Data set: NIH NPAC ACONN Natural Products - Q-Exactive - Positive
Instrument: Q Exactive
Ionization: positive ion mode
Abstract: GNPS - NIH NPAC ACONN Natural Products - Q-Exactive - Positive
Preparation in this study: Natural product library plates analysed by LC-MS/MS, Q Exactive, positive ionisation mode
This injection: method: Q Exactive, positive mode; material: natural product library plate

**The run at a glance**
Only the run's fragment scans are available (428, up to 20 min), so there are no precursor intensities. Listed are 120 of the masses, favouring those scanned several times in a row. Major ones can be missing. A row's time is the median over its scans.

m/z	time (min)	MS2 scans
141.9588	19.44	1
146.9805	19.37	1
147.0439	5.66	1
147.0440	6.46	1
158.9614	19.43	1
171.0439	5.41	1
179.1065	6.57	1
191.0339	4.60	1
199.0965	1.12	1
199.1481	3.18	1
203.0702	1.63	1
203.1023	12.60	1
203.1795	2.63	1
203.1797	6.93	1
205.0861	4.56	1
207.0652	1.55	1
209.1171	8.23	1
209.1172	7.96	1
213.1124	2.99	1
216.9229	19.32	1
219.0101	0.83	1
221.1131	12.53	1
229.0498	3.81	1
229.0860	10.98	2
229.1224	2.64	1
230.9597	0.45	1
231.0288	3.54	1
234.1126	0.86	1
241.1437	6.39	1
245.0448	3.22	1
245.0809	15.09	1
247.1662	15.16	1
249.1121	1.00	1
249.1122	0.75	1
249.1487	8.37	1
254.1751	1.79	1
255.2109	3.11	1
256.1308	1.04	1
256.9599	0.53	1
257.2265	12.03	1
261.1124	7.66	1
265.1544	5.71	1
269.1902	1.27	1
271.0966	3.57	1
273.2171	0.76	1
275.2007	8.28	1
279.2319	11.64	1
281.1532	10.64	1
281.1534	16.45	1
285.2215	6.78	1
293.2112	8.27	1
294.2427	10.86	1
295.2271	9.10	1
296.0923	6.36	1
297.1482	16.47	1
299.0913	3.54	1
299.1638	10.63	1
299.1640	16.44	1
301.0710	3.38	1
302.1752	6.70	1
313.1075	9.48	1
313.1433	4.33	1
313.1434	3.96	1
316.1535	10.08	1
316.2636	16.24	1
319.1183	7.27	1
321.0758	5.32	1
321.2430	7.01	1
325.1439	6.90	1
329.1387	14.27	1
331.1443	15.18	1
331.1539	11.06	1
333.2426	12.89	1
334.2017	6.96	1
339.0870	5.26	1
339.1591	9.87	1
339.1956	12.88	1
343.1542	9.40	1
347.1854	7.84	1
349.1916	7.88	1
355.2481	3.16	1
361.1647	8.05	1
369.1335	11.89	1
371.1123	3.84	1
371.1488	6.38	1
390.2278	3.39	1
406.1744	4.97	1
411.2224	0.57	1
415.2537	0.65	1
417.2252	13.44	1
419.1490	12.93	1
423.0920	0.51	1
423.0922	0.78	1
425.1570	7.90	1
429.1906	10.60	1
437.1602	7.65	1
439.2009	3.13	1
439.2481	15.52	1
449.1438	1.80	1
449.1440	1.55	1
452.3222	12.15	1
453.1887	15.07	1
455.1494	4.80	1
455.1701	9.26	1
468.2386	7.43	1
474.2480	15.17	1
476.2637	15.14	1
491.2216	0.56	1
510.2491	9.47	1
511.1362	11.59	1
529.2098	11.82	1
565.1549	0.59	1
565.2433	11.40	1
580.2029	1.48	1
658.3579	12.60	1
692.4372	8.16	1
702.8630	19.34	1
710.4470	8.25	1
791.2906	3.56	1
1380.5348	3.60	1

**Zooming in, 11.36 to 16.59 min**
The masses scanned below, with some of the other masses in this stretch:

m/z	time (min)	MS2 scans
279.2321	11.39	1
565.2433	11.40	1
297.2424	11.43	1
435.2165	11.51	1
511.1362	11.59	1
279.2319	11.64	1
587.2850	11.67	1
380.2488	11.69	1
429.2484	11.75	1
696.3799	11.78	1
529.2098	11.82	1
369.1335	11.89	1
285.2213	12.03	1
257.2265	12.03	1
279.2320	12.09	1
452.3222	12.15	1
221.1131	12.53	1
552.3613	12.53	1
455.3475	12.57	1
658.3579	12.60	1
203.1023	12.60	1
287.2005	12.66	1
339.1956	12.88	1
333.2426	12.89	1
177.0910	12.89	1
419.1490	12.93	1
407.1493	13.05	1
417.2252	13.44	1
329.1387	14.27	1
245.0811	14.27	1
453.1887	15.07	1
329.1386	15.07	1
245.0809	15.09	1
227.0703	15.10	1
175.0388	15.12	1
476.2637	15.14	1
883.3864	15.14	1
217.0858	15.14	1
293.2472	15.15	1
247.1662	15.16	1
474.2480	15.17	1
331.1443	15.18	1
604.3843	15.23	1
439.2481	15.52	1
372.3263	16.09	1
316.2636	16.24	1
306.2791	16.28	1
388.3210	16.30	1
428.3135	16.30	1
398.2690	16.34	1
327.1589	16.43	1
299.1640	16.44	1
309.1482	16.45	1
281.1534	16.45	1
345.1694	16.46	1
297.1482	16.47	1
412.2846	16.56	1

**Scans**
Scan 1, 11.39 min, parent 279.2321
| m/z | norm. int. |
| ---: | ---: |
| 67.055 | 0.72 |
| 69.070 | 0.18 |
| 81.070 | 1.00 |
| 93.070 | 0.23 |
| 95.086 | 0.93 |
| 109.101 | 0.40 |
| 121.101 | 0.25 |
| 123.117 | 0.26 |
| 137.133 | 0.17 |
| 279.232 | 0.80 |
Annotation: Composition C18H31O2+; not identified further.
Peak assignments: m/z 67.055 C5H7+; m/z 69.070 C5H9+; m/z 81.070 C6H9+; m/z 93.070 C7H9+; m/z 95.086 C7H11+; m/z 109.101 C8H13+; m/z 121.101 C9H13+; m/z 123.117 C9H15+; m/z 137.133 C10H17+; m/z 279.232 C18H31O2+ precursor

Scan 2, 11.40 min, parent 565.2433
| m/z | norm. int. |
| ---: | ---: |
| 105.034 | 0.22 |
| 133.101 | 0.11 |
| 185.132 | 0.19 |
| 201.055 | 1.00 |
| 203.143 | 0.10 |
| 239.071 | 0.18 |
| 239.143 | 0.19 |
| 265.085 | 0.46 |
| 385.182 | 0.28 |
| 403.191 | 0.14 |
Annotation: Composition C32H37O9+; not identified further.
Peak assignments: m/z 105.034 C7H5O+; m/z 133.101 C10H13+; m/z 185.132 C14H17+; m/z 201.055 C12H9O3+; m/z 203.143 C14H19O+; m/z 239.071 C15H11O3+; m/z 239.143 C17H19O+; m/z 265.085 C17H13O3+; m/z 403.191 C26H27O4+

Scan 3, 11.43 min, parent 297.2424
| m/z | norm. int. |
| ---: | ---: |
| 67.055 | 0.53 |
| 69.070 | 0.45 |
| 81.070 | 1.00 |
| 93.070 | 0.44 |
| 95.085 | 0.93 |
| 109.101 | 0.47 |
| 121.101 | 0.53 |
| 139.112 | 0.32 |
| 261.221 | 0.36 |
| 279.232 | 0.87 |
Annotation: A weak lead: FA 18:1;O2, C18H34O4, [M+H-H2O]+.
Peak assignments: m/z 67.055 C5H7+; m/z 69.070 C5H9+; m/z 81.070 C6H9+; m/z 93.070 C7H9+; m/z 95.085 C7H11+; m/z 109.101 C8H13+; m/z 121.101 C9H13+; m/z 139.112 C9H15O+; m/z 261.221 C18H29O+ loss of 2 H2O; m/z 279.232 C18H31O2+ loss of H2O

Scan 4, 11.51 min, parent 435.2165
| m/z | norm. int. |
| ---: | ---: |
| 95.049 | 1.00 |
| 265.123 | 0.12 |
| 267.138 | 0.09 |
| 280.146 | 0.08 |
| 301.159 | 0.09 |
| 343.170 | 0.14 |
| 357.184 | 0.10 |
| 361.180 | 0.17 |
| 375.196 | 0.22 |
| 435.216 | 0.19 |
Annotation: Neutral losses: C2H4O2 to 375.196. Fragments with one fitting formula: 95.049 C6H7O+.

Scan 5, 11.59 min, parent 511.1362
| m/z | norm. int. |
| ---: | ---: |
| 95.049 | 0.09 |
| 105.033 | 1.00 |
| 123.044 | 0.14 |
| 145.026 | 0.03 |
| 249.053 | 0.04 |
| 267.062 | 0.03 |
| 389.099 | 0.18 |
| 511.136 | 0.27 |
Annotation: Ion C28H24NaO8+, likely [M+Na]+ of C28H24O8; structure open.
Peak assignments: m/z 95.049 C6H7O+; m/z 105.033 C7H5O+; m/z 123.044 C7H7O2+; m/z 249.053 C14H10NaO3+; m/z 389.099 C21H18NaO6+; m/z 511.136 C28H24NaO8+ precursor
Structure candidates for C28H24O8 [M+Na]+, most likely first: O=C(OCC1=CC(OC(=O)c2ccccc2)C(O)C(OC(=O)c2ccccc2)C1O)c1ccccc1 0.23; O=C(OCC1=CC(O)C(O)C(OC(=O)c2ccccc2)C1OC(=O)c1ccccc1)c1ccccc1 0.12; O=C(OCC1=CC(OC(=O)c2ccccc2)C(OC(=O)c2ccccc2)C(O)C1O)c1ccccc1 0.09; O=C(OCC(OC(=O)c1ccccc1)C1C(=O)CC(O)C1OC(=O)c1ccccc1)c1ccccc1 0.03; none of these 0.53

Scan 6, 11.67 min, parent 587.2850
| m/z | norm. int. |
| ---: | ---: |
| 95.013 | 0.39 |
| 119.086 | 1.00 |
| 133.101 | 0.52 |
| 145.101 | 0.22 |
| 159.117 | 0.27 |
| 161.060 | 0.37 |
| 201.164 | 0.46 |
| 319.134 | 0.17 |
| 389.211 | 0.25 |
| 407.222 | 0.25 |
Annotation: Putatively Khivorin (C32H42O10, [M+H]+): CC(=O)OC1CC(OC(C)=O)C2(C)C(CC(OC(C)=O)C3(C)C2CCC2(C)C(c4ccoc4)OC(=O)C4OC423)C1(C)C.
Peak assignments: m/z 95.013 C5H3O2+; m/z 119.086 C9H11+; m/z 133.101 C10H13+; m/z 145.101 C11H13+; m/z 159.117 C12H15+; m/z 161.060 C10H9O2+; m/z 201.164 C15H21+; m/z 319.134 C21H19O3+; m/z 389.211 C26H29O3+; m/z 407.222 C26H31O4+

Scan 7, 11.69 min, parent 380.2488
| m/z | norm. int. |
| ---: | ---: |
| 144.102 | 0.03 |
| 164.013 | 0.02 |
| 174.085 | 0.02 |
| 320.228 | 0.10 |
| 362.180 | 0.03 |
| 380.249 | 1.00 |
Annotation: Neutral losses: C2H4O2 to 320.228. Fragments with one fitting formula: 144.102 C7H14NO2+.

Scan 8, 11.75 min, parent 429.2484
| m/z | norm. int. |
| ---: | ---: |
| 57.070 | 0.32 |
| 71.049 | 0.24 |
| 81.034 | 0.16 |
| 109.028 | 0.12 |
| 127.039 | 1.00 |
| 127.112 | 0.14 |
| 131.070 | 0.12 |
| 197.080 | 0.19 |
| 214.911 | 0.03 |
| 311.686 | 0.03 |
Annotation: Best ion formula, uncertain: C22H37O8+.
Peak assignments: m/z 57.070 C4H9+; m/z 71.049 C4H7O+; m/z 81.034 C5H5O+; m/z 109.028 C6H5O2+; m/z 127.039 C6H7O3+; m/z 127.112 C8H15O+; m/z 131.070 C6H11O3+; m/z 197.080 C10H13O4+

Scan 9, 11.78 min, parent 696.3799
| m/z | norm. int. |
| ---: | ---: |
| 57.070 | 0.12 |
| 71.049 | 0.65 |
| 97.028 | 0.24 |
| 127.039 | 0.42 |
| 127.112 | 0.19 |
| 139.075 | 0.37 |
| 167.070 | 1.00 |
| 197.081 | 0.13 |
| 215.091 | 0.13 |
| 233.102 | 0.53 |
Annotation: Ranked ion formulas (unconfirmed): C32H58NO15+ 0.87. The first would be C32H54O15 as [M+NH4]+. Assuming C32H58NO15+: peaks explained: 233.102 C10H17O6+, 215.091 C10H15O5+, 197.081 C10H13O4+, 167.070 C9H11O3+, 139.075 C8H11O2+, 127.112 C8H15O+, 127.039 C6H7O3+, 97.028 C5H5O2+, 71.049 C4H7O+, 57.070 C4H9+.

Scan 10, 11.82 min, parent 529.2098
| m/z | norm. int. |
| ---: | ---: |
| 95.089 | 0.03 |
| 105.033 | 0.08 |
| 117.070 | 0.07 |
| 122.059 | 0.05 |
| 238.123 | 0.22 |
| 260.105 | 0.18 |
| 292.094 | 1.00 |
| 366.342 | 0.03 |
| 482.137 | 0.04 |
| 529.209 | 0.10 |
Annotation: Neutral formula C32H30N2O4 ([M+Na]+); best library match Asperphenamate, SMILES c1ccc(C(=O)NC(Cc2ccccc2)C(=O)OCC(Cc2ccccc2)NC(=O)c2ccccc2)cc1.
Peak assignments: m/z 105.033 C7H5O+ benzoyl; m/z 117.070 C9H9+; m/z 122.059 C7H8NO+ (*NC(=O)c1ccccc1); m/z 238.123 C16H16NO+ (*CC(Cc1ccccc1)NC(=O)c1ccccc1); m/z 260.105 C16H15NNaO+; m/z 292.094 C16H15NNaO3+; m/z 529.209 C32H30N2NaO4+ precursor

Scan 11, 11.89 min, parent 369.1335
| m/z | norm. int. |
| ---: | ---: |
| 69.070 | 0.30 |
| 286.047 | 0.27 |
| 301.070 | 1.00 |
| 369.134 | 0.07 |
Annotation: Ion C21H21O6+, likely [M+H]+ of C21H20O6; structure open.
Peak assignments: m/z 69.070 C5H9+; m/z 286.047 C15H10O6+•; m/z 301.070 C16H13O6+ loss of C5H8; m/z 369.134 C21H21O6+ precursor

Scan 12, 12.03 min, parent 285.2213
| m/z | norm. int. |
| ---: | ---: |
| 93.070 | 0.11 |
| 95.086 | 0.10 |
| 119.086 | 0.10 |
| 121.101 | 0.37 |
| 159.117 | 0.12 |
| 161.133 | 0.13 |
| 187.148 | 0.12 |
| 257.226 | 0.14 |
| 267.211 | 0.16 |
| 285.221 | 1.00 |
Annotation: Composition C20H29O+; not identified further.
Peak assignments: m/z 93.070 C7H9+; m/z 95.086 C7H11+; m/z 119.086 C9H11+; m/z 121.101 C9H13+; m/z 159.117 C12H15+; m/z 161.133 C12H17+; m/z 187.148 C14H19+ loss of C6H10O; m/z 257.226 C19H29+ loss of CO; m/z 267.211 C20H27+ loss of H2O; m/z 285.221 C20H29O+ precursor

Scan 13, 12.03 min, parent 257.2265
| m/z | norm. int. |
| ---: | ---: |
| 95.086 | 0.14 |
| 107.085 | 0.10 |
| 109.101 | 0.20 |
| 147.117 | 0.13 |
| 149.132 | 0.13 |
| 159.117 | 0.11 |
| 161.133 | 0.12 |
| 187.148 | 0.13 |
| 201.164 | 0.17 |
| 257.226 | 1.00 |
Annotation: Composition C19H29+; not identified further.
Peak assignments: m/z 95.086 C7H11+; m/z 107.085 C8H11+; m/z 109.101 C8H13+; m/z 147.117 C11H15+; m/z 149.132 C11H17+; m/z 159.117 C12H15+ loss of C7H14; m/z 161.133 C12H17+ loss of C7H12; m/z 187.148 C14H19+ loss of C5H10; m/z 201.164 C15H21+ loss of C4H8; m/z 257.226 C19H29+ precursor

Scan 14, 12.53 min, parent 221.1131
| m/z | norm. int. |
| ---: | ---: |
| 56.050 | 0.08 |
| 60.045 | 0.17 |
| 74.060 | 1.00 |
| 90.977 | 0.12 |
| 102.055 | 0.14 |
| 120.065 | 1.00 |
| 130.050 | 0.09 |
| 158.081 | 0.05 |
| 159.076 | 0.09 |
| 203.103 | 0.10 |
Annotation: Composition C8H17N2O5+; not identified further.
Peak assignments: m/z 56.050 C3H6N+; m/z 60.045 C2H6NO+; m/z 74.060 C3H8NO+; m/z 102.055 C4H8NO2+; m/z 120.065 C4H10NO3+; m/z 130.050 C5H8NO3+ loss of C3H9NO2; m/z 158.081 C7H12NO3+ loss of CH5NO2; m/z 159.076 C6H11N2O3+ loss of C2H6O2; m/z 203.103 C8H15N2O4+ loss of H2O

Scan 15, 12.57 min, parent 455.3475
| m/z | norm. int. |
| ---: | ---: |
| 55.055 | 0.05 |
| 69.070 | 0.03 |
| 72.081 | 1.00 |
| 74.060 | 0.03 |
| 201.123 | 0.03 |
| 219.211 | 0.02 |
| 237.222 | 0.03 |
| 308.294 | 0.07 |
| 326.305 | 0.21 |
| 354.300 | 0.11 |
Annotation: Best ion formula, uncertain: C25H47N2O5+.
Peak assignments: m/z 55.055 C4H7+; m/z 72.081 C4H10N+; m/z 308.294 C20H38NO+; m/z 326.305 C20H40NO2+; m/z 354.300 C21H40NO3+

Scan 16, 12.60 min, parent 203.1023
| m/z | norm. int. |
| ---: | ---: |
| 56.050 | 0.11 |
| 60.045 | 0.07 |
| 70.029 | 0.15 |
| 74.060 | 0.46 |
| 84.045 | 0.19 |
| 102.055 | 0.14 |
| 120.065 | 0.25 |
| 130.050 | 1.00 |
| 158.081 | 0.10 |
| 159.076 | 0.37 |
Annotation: Best ion formula, uncertain: C8H15N2O4+. The call may need more than this one scan.
Peak assignments: m/z 56.050 C3H6N+; m/z 60.045 C2H6NO+; m/z 70.029 C3H4NO+; m/z 74.060 C3H8NO+; m/z 84.045 C4H6NO+; m/z 102.055 C4H8NO2+; m/z 120.065 C4H10NO3+ loss of C4H5NO; m/z 130.050 C5H8NO3+ loss of C3H7NO; m/z 158.081 C7H12NO3+ loss of CH3NO; m/z 159.076 C6H11N2O3+ loss of C2H4O

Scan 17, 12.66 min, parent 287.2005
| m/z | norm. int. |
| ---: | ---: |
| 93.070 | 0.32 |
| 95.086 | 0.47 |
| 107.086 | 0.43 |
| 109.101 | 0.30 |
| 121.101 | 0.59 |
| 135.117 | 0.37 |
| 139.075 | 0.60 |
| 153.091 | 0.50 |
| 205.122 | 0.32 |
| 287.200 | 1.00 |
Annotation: Composition C19H27O2+; not identified further.
Peak assignments: m/z 93.070 C7H9+; m/z 95.086 C7H11+; m/z 107.086 C8H11+; m/z 109.101 C8H13+; m/z 121.101 C9H13+; m/z 135.117 C10H15+; m/z 139.075 C8H11O2+; m/z 153.091 C9H13O2+; m/z 205.122 C13H17O2+ loss of C6H10; m/z 287.200 C19H27O2+ precursor

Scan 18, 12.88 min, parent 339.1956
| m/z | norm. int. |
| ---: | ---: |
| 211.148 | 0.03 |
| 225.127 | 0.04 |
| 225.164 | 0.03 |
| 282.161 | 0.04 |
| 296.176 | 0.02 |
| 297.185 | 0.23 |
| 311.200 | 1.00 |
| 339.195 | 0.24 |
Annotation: Composition C22H27O3+; not identified further.
Peak assignments: m/z 225.127 C16H17O+; m/z 297.185 C20H25O2+ loss of C2H2O; m/z 311.200 C21H27O2+ loss of CO; m/z 339.195 C22H27O3+ precursor

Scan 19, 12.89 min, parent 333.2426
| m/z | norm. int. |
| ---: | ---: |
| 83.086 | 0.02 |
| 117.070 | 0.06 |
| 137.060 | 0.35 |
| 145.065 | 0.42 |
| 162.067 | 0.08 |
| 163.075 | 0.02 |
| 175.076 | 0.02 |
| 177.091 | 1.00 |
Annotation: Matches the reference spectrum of 10-Gingerol. Formula C21H34O4, ion [M+H-H2O]+, structure CCCCCCCCCC(O)CC(=O)CCc1ccc(O)c(OC)c1. Chain, branch and double-bond positions are not determined.
Peak assignments: m/z 117.070 C9H9+; m/z 137.060 C8H9O2+; m/z 145.065 C10H9O+; m/z 177.091 C11H13O2+

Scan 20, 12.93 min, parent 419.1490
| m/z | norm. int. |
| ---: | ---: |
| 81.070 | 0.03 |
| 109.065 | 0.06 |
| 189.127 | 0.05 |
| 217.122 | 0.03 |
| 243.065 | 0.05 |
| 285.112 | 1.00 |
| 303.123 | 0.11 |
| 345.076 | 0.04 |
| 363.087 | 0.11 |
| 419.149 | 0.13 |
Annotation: Composition C25H23O6+; not identified further.
Peak assignments: m/z 109.065 C7H9O+; m/z 189.127 C13H17O+; m/z 243.065 C14H11O4+; m/z 285.112 C17H17O4+; m/z 303.123 C17H19O5+; m/z 363.087 C21H15O6+ loss of C4H8; m/z 419.149 C25H23O6+ precursor

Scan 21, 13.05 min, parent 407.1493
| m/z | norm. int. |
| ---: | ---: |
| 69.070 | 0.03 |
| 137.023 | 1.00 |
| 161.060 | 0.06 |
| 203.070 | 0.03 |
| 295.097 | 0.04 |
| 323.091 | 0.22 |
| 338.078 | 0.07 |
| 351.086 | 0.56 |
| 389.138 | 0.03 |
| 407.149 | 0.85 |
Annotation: Best ion formula, uncertain: C24H23O6+.
Peak assignments: m/z 137.023 C7H5O3+; m/z 161.060 C10H9O2+; m/z 295.097 C18H15O4+; m/z 323.091 C19H15O5+ loss of C5H8O; m/z 351.086 C20H15O6+ loss of C4H8; m/z 407.149 C24H23O6+ precursor

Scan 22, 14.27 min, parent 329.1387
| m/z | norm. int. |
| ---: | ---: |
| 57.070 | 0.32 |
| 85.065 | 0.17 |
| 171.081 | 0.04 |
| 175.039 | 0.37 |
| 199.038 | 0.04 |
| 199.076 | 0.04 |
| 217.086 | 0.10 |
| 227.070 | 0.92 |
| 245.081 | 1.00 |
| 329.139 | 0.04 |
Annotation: Composition C19H21O5+; not identified further.
Peak assignments: m/z 57.070 C4H9+; m/z 85.065 C5H9O+; m/z 171.081 C12H11O+; m/z 175.039 C10H7O3+; m/z 217.086 C13H13O3+; m/z 227.070 C14H11O3+; m/z 245.081 C14H13O4+ loss of C5H8O; m/z 329.139 C19H21O5+ precursor

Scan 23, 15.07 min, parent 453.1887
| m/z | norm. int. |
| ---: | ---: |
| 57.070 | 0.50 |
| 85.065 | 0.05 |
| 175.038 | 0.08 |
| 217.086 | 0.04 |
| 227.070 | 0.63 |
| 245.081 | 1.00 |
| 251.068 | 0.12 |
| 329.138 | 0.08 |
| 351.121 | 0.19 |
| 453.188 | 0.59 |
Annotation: Tentatively CCC(C)C(=O)OC1c2c(ccc3ccc(=O)oc23)OC(C)(C)C1OC(=O)CC(C)C or a related isomer (C24H30O7, [M+Na]+).
Peak assignments: m/z 57.070 C4H9+; m/z 85.065 C5H9O+; m/z 175.038 C10H7O3+; m/z 227.070 C14H11O3+; m/z 245.081 C14H13O4+; m/z 251.068 C14H12NaO3+; m/z 329.138 C19H21O5+; m/z 351.121 C19H20NaO5+; m/z 453.188 C24H30NaO7+ precursor
Structure candidates for C24H30O7 [M+Na]+, most likely first: CCC(C)C(=O)OC1c2c(ccc3ccc(=O)oc23)OC(C)(C)C1OC(=O)CC(C)C 0.21; CCC(C)C(=O)OC1c2c(ccc3ccc(=O)oc23)OC(C)(C)C1OC(=O)C(C)CC 0.09; CC(C)CC(=O)OC1c2c(ccc3ccc(=O)oc23)OC(C)(C)C1OC(=O)CC(C)C 0.06; CCC(C)C(=O)OC1C(OC(=O)CC(C)C)c2c(ccc3ccc(=O)oc23)OC1(C)C 0.04; none of these 0.60

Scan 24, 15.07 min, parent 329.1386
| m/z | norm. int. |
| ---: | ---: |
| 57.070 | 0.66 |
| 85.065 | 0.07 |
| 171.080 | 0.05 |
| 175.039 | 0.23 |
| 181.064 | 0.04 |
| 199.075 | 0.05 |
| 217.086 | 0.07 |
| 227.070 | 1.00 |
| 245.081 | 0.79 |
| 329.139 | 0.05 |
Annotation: Composition C19H21O5+; not identified further. Class: Coumarins and derivatives.
Peak assignments: m/z 57.070 C4H9+; m/z 85.065 C5H9O+; m/z 171.080 C12H11O+; m/z 175.039 C10H7O3+; m/z 181.064 C13H9O+; m/z 199.075 C13H11O2+; m/z 217.086 C13H13O3+; m/z 227.070 C14H11O3+; m/z 245.081 C14H13O4+ loss of C5H8O; m/z 329.139 C19H21O5+ precursor

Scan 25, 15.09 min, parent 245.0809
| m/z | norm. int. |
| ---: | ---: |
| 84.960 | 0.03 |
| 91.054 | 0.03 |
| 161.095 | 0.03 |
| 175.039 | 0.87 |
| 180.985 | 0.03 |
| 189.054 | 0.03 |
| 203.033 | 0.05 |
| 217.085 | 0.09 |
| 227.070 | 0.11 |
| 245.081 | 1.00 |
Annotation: Ion C14H13O4+, likely [M+H]+ of C14H12O4; structure open.
Peak assignments: m/z 175.039 C10H7O3+ loss of C4H6O; m/z 203.033 C11H7O4+ loss of C3H6; m/z 217.085 C13H13O3+ loss of CO; m/z 227.070 C14H11O3+ loss of H2O; m/z 245.081 C14H13O4+ precursor

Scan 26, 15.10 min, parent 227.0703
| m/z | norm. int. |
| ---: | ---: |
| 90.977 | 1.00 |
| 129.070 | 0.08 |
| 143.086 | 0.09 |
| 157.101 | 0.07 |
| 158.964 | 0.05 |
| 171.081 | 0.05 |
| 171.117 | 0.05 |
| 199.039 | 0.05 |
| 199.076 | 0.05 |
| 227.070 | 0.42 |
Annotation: Composition C14H11O3+; not identified further. Much of the strong signal is not assigned to this ion.

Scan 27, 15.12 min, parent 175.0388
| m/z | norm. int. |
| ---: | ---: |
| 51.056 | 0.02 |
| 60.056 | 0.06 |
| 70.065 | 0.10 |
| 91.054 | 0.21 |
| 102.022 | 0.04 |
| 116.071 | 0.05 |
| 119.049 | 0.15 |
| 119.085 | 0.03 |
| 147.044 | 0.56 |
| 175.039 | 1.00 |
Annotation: Neutral losses: CO to 147.044. Fragments with one fitting formula: 119.049 C8H7O+, 70.065 C4H8N+. Often a marker: 70.065 (proline immonium); isomers are possible.

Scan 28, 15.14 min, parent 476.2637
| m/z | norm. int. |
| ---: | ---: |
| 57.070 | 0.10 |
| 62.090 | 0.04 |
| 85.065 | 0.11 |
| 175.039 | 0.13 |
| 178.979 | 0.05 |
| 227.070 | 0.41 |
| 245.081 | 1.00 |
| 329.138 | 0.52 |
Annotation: Best ion formula, uncertain: C26H38NO7+.
Peak assignments: m/z 57.070 C4H9+; m/z 85.065 C5H9O+; m/z 175.039 C10H7O3+; m/z 227.070 C14H11O3+; m/z 245.081 C14H13O4+; m/z 329.138 C19H21O5+
Structure candidates for C26H34O7 [M+NH4]+, most likely first: CC(C)(C)CC(=O)OC1c2c(ccc3ccc(=O)oc23)OC(C)(C)C1OC(=O)CC(C)(C)C 0.38; none of these 0.62

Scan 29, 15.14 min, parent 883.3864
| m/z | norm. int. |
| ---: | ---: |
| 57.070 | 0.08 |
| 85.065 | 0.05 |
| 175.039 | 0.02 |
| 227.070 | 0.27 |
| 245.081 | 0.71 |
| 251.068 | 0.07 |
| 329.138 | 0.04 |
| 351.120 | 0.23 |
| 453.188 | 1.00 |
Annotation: Comes out with scan 23, and the two masses fit one molecule, C24H30O7, as [M+Na]+ there and [2M+Na]+ here. So this ion is probably C48H60NaO14+.
Peak assignments: m/z 57.070 C4H9+; m/z 85.065 C5H9O+; m/z 227.070 C14H11O3+; m/z 245.081 C14H13O4+; m/z 251.068 C14H12NaO3+; m/z 351.120 C19H20NaO5+; m/z 453.188 C24H30NaO7+

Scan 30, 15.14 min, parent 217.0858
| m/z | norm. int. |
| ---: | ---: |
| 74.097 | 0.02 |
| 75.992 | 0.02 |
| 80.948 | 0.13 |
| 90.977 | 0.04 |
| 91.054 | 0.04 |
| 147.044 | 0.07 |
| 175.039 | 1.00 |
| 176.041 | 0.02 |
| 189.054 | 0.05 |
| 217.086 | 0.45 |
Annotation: Best ion formula, uncertain: C13H13O3+.
Peak assignments: m/z 147.044 C9H7O2+ loss of C4H6O; m/z 175.039 C10H7O3+ loss of C3H6; m/z 189.054 C11H9O3+ loss of C2H4; m/z 217.086 C13H13O3+ precursor

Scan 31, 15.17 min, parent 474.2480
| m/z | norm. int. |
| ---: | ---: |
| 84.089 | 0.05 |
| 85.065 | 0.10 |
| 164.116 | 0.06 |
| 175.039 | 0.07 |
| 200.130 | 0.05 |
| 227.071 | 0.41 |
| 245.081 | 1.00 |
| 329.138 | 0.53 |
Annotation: Ion C26H36NO7+, likely [M+NH4]+ of C26H32O7; structure open. Class: Coumarins and derivatives.
Peak assignments: m/z 85.065 C5H9O+; m/z 175.039 C10H7O3+; m/z 227.071 C14H11O3+; m/z 245.081 C14H13O4+; m/z 329.138 C19H21O5+

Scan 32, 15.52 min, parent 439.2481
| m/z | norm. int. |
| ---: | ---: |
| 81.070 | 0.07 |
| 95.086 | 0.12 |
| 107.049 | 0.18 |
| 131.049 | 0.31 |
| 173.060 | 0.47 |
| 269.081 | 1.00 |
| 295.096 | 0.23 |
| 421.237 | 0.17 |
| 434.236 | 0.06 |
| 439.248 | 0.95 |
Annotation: Best ion formula, uncertain: C27H35O5+.
Peak assignments: m/z 81.070 C6H9+; m/z 95.086 C7H11+; m/z 107.049 C7H7O+; m/z 131.049 C9H7O+; m/z 173.060 C11H9O2+; m/z 269.081 C16H13O4+; m/z 295.096 C18H15O4+; m/z 421.237 C27H33O4+ loss of H2O; m/z 439.248 C27H35O5+ precursor

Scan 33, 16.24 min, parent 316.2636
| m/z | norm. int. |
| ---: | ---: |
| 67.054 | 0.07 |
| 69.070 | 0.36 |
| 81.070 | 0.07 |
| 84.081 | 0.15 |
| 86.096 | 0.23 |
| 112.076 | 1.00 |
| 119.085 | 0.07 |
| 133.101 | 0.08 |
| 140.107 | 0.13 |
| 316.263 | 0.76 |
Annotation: Composition C21H34NO+; not identified further. Class: Piperidines.
Peak assignments: m/z 67.054 C5H7+; m/z 69.070 C5H9+; m/z 81.070 C6H9+; m/z 84.081 C5H10N+; m/z 86.096 C5H12N+; m/z 112.076 C6H10NO+; m/z 119.085 C9H11+; m/z 133.101 C10H13+; m/z 140.107 C8H14NO+; m/z 316.263 C21H34NO+ precursor

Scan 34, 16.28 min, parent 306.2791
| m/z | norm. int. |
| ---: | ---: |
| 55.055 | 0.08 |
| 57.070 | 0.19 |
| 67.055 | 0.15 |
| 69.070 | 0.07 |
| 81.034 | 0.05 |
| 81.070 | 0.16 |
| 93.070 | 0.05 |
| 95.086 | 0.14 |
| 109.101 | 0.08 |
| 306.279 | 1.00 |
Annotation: A weak lead: FA 16:3 amide of isobutylamine, C20H35NO, [M+H]+.
Peak assignments: m/z 55.055 C4H7+; m/z 57.070 C4H9+; m/z 67.055 C5H7+; m/z 69.070 C5H9+; m/z 81.034 C5H5O+; m/z 81.070 C6H9+; m/z 93.070 C7H9+; m/z 95.086 C7H11+; m/z 109.101 C8H13+; m/z 306.279 C20H36NO+ precursor

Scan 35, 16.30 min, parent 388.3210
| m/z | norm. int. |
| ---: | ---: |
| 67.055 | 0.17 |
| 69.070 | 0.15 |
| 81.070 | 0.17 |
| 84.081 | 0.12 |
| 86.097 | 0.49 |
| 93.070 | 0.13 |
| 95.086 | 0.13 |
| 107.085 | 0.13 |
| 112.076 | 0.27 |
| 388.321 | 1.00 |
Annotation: Composition C25H42NO2+; not identified further.
Peak assignments: m/z 67.055 C5H7+; m/z 69.070 C5H9+; m/z 81.070 C6H9+; m/z 84.081 C5H10N+; m/z 86.097 C5H12N+; m/z 93.070 C7H9+; m/z 95.086 C7H11+; m/z 107.085 C8H11+; m/z 112.076 C6H10NO+; m/z 388.321 C25H42NO2+ precursor

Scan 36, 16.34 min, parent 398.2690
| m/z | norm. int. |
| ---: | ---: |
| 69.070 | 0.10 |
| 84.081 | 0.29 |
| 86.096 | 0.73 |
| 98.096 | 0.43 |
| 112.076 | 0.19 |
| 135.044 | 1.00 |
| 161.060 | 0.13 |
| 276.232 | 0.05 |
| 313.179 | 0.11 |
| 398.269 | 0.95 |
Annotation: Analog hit: Piperolein B | O=C(CCCCCCC=Cc1ccc2c(c1)OCO2)N1CCCCC1 | [M+H]+ | delta +54.0470 | +C4H6. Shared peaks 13, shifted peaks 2. Formula C25H35NO3, [M+H]+. The link is tentative.
Peak assignments: m/z 69.070 C5H9+; m/z 84.081 C5H10N+; m/z 86.096 C5H12N+; m/z 98.096 C6H12N+; m/z 112.076 C6H10NO+; m/z 135.044 C8H7O2+; m/z 161.060 C10H9O2+; m/z 276.232 C18H30NO+; m/z 313.179 C20H25O3+ loss of C5H11N; m/z 398.269 C25H36NO3+ precursor

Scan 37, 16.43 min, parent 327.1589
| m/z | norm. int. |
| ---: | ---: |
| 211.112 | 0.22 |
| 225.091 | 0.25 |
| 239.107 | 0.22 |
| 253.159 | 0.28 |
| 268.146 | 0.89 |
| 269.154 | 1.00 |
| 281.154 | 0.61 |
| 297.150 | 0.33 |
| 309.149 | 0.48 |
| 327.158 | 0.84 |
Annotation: Composition C20H23O4+; not identified further.
Peak assignments: m/z 211.112 C15H15O+; m/z 225.091 C15H13O2+; m/z 239.107 C16H15O2+ loss of C4H8O2; m/z 253.159 C18H21O+ loss of C2H2O3; m/z 268.146 C18H20O2+•; m/z 269.154 C18H21O2+ loss of C2H2O2; m/z 281.154 C19H21O2+ loss of CH2O2; m/z 309.149 C20H21O3+ loss of H2O; m/z 327.158 C20H23O4+ precursor

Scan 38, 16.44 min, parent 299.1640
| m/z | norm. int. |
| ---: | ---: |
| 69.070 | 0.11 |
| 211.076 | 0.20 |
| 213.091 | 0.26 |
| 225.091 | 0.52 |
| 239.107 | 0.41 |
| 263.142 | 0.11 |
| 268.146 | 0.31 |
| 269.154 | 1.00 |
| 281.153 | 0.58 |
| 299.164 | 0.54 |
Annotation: Composition C19H23O3+; not identified further.
Peak assignments: m/z 69.070 C5H9+; m/z 211.076 C14H11O2+ loss of C5H12O; m/z 213.091 C14H13O2+ loss of C5H10O; m/z 225.091 C15H13O2+ loss of C4H10O; m/z 239.107 C16H15O2+ loss of C3H8O; m/z 268.146 C18H20O2+•; m/z 269.154 C18H21O2+ loss of CH2O; m/z 281.153 C19H21O2+ loss of H2O; m/z 299.164 C19H23O3+ precursor

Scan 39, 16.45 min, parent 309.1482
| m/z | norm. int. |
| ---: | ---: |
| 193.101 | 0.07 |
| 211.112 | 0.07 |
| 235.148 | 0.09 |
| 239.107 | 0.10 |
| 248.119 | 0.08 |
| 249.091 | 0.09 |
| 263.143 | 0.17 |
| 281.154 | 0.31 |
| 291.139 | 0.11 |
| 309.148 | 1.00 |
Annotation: Composition C20H21O3+; not identified further.
Peak assignments: m/z 193.101 C15H13+; m/z 211.112 C15H15O+ loss of C5H6O2; m/z 235.148 C18H19+ loss of C2H2O3; m/z 239.107 C16H15O2+ loss of C4H6O; m/z 248.119 C18H16O+•; m/z 249.091 C17H13O2+ loss of C3H8O; m/z 263.143 C19H19O+ loss of CH2O2; m/z 281.154 C19H21O2+ loss of CO; m/z 309.148 C20H21O3+ precursor

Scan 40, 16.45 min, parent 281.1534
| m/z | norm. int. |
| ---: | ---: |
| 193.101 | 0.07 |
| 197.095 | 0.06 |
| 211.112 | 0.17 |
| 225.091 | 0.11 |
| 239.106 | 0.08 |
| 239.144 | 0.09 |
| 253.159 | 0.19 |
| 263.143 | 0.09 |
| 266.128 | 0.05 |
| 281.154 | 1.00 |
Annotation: Composition C19H21O2+; not identified further.
Peak assignments: m/z 193.101 C15H13+ loss of C4H8O2; m/z 211.112 C15H15O+ loss of C4H6O; m/z 225.091 C15H13O2+ loss of C4H8; m/z 239.106 C16H15O2+ loss of C3H6; m/z 239.144 C17H19O+ loss of C2H2O; m/z 253.159 C18H21O+ loss of CO; m/z 263.143 C19H19O+ loss of H2O; m/z 281.154 C19H21O2+ precursor

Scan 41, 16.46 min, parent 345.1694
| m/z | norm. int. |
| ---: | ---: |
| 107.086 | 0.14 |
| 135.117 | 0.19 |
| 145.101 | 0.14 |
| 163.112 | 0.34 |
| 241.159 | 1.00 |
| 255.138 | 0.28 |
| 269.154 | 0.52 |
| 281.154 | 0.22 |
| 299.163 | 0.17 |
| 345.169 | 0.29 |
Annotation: Composition C20H25O5+; not identified further.
Peak assignments: m/z 107.086 C8H11+; m/z 135.117 C10H15+; m/z 145.101 C11H13+; m/z 163.112 C11H15O+; m/z 241.159 C17H21O+; m/z 255.138 C17H19O2+ loss of C3H6O3; m/z 269.154 C18H21O2+ loss of C2H4O3; m/z 281.154 C19H21O2+ loss of CH2O2 + H2O; m/z 299.163 C19H23O3+ loss of CH2O2; m/z 345.169 C20H25O5+ precursor

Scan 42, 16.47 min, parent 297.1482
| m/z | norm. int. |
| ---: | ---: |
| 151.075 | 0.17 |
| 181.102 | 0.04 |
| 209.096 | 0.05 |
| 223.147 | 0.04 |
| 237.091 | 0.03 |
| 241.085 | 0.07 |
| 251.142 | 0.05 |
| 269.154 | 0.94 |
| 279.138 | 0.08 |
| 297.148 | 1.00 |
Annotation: Composition C19H21O3+; not identified further. May be an in-source fragment.
Peak assignments: m/z 151.075 C9H11O2+; m/z 209.096 C15H13O+ loss of C4H8O2; m/z 223.147 C17H19+ loss of C2H2O3; m/z 241.085 C15H13O3+ loss of C4H8; m/z 251.142 C18H19O+ loss of CH2O2; m/z 269.154 C18H21O2+ loss of CO; m/z 279.138 C19H19O2+ loss of H2O; m/z 297.148 C19H21O3+ precursor

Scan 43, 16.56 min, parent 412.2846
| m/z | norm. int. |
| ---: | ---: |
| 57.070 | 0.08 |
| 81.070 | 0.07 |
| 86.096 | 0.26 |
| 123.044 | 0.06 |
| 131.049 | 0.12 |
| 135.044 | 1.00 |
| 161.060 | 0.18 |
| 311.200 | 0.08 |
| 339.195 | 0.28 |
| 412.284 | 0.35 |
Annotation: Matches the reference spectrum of Brachystamide b. Formula C26H37NO3, ion [M+H]+, structure CC(C)CNC(=O)C=CC=CCCCCCCCCC=Cc1ccc2c(c1)OCO2. The spectrum does not place double bonds or branches.
Peak assignments: m/z 57.070 C4H9+; m/z 81.070 C6H9+; m/z 86.096 C5H12N+; m/z 123.044 C7H7O2+; m/z 131.049 C9H7O+; m/z 135.044 C8H7O2+; m/z 161.060 C10H9O2+; m/z 311.200 C21H27O2+; m/z 339.195 C22H27O3+ loss of C4H11N; m/z 412.284 C26H38NO3+ precursor

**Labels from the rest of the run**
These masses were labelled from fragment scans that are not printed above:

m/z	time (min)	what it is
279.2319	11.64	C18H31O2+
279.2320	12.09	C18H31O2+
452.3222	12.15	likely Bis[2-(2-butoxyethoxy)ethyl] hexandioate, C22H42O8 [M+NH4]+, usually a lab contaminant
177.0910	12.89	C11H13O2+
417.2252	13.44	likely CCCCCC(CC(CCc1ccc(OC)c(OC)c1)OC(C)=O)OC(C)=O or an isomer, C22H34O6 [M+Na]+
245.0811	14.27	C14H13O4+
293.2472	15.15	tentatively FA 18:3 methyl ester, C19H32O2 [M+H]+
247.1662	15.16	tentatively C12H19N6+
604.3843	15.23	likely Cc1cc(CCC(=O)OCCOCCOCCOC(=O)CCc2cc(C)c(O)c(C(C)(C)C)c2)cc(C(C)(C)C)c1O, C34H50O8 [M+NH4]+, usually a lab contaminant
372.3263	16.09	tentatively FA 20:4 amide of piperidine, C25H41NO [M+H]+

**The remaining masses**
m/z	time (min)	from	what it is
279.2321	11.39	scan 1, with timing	probably [M+H-2H2O]+ of the molecule that gives 297.2424 (tentatively FA 18:1;O2)
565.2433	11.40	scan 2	C32H37O9+
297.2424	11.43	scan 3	tentatively FA 18:1;O2, C18H34O4 [M+H-H2O]+
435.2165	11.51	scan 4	no label
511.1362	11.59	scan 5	probably C28H24O8 [M+Na]+
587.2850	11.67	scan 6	putatively Khivorin, C32H42O10 [M+H]+
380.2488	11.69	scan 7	no label
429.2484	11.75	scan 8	tentatively C22H37O8+
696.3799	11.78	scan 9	no label
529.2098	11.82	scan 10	putatively Asperphenamate, C32H30N2O4 [M+Na]+
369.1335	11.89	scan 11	probably C21H20O6 [M+H]+
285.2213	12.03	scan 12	C20H29O+
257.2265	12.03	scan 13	C19H29+
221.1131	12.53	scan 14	C8H17N2O5+
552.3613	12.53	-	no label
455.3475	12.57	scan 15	tentatively C25H47N2O5+
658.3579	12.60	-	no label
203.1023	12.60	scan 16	tentatively C8H15N2O4+
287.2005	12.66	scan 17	C19H27O2+
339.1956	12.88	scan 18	C22H27O3+
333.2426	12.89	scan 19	putatively 10-Gingerol or an isomer, C21H34O4 [M+H-H2O]+
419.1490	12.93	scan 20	C25H23O6+
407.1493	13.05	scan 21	tentatively C24H23O6+
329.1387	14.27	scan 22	C19H21O5+
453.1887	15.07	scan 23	tentatively CCC(C)C(=O)OC1c2c(ccc3ccc(=O)oc23)OC(C)(C)C1OC(=O)CC(C)C or an isomer, C24H30O7 [M+Na]+
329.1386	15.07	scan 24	C19H21O5+
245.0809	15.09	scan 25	probably C14H12O4 [M+H]+
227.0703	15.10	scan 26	probably C14H11O3+ (the spectrum may be mixed)
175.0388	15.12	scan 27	no label
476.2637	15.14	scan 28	tentatively C26H38NO7+
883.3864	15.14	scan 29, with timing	probably [2M+Na]+ of the molecule that gives 453.1887 (C24H30O7)
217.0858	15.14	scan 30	tentatively C13H13O3+
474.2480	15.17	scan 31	probably C26H32O7 [M+NH4]+
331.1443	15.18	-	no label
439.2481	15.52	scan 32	tentatively C27H35O5+
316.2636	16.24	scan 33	C21H34NO+
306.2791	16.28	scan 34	tentatively FA 16:3 amide of isobutylamine, C20H35NO [M+H]+
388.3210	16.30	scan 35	C25H42NO2+
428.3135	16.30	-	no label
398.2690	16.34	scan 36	probably C25H35NO3 [M+H]+
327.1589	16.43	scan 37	C20H23O4+
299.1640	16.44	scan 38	C19H23O3+
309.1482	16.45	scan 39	C20H21O3+
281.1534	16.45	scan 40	C19H21O2+
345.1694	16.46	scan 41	C20H25O5+
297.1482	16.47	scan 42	probably C19H21O3+
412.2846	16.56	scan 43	putatively Brachystamide b or an isomer, C26H37NO3 [M+H]+

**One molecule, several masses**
- At 11.43 min, 2 masses probably come from one molecule, tentatively FA 18:1;O2 (C18H34O4): 297.2424 [M+H-H2O]+ and 279.2321 [M+H-2H2O]+.
- At 15.07 min, 2 masses probably come from one molecule, tentatively CCC(C)C(=O)OC1c2c(ccc3ccc(=O)oc23)OC(C)(C)C1OC(=O)CC(C)C or an isomer (C24H30O7): 453.1887 [M+Na]+ and 883.3864 [2M+Na]+.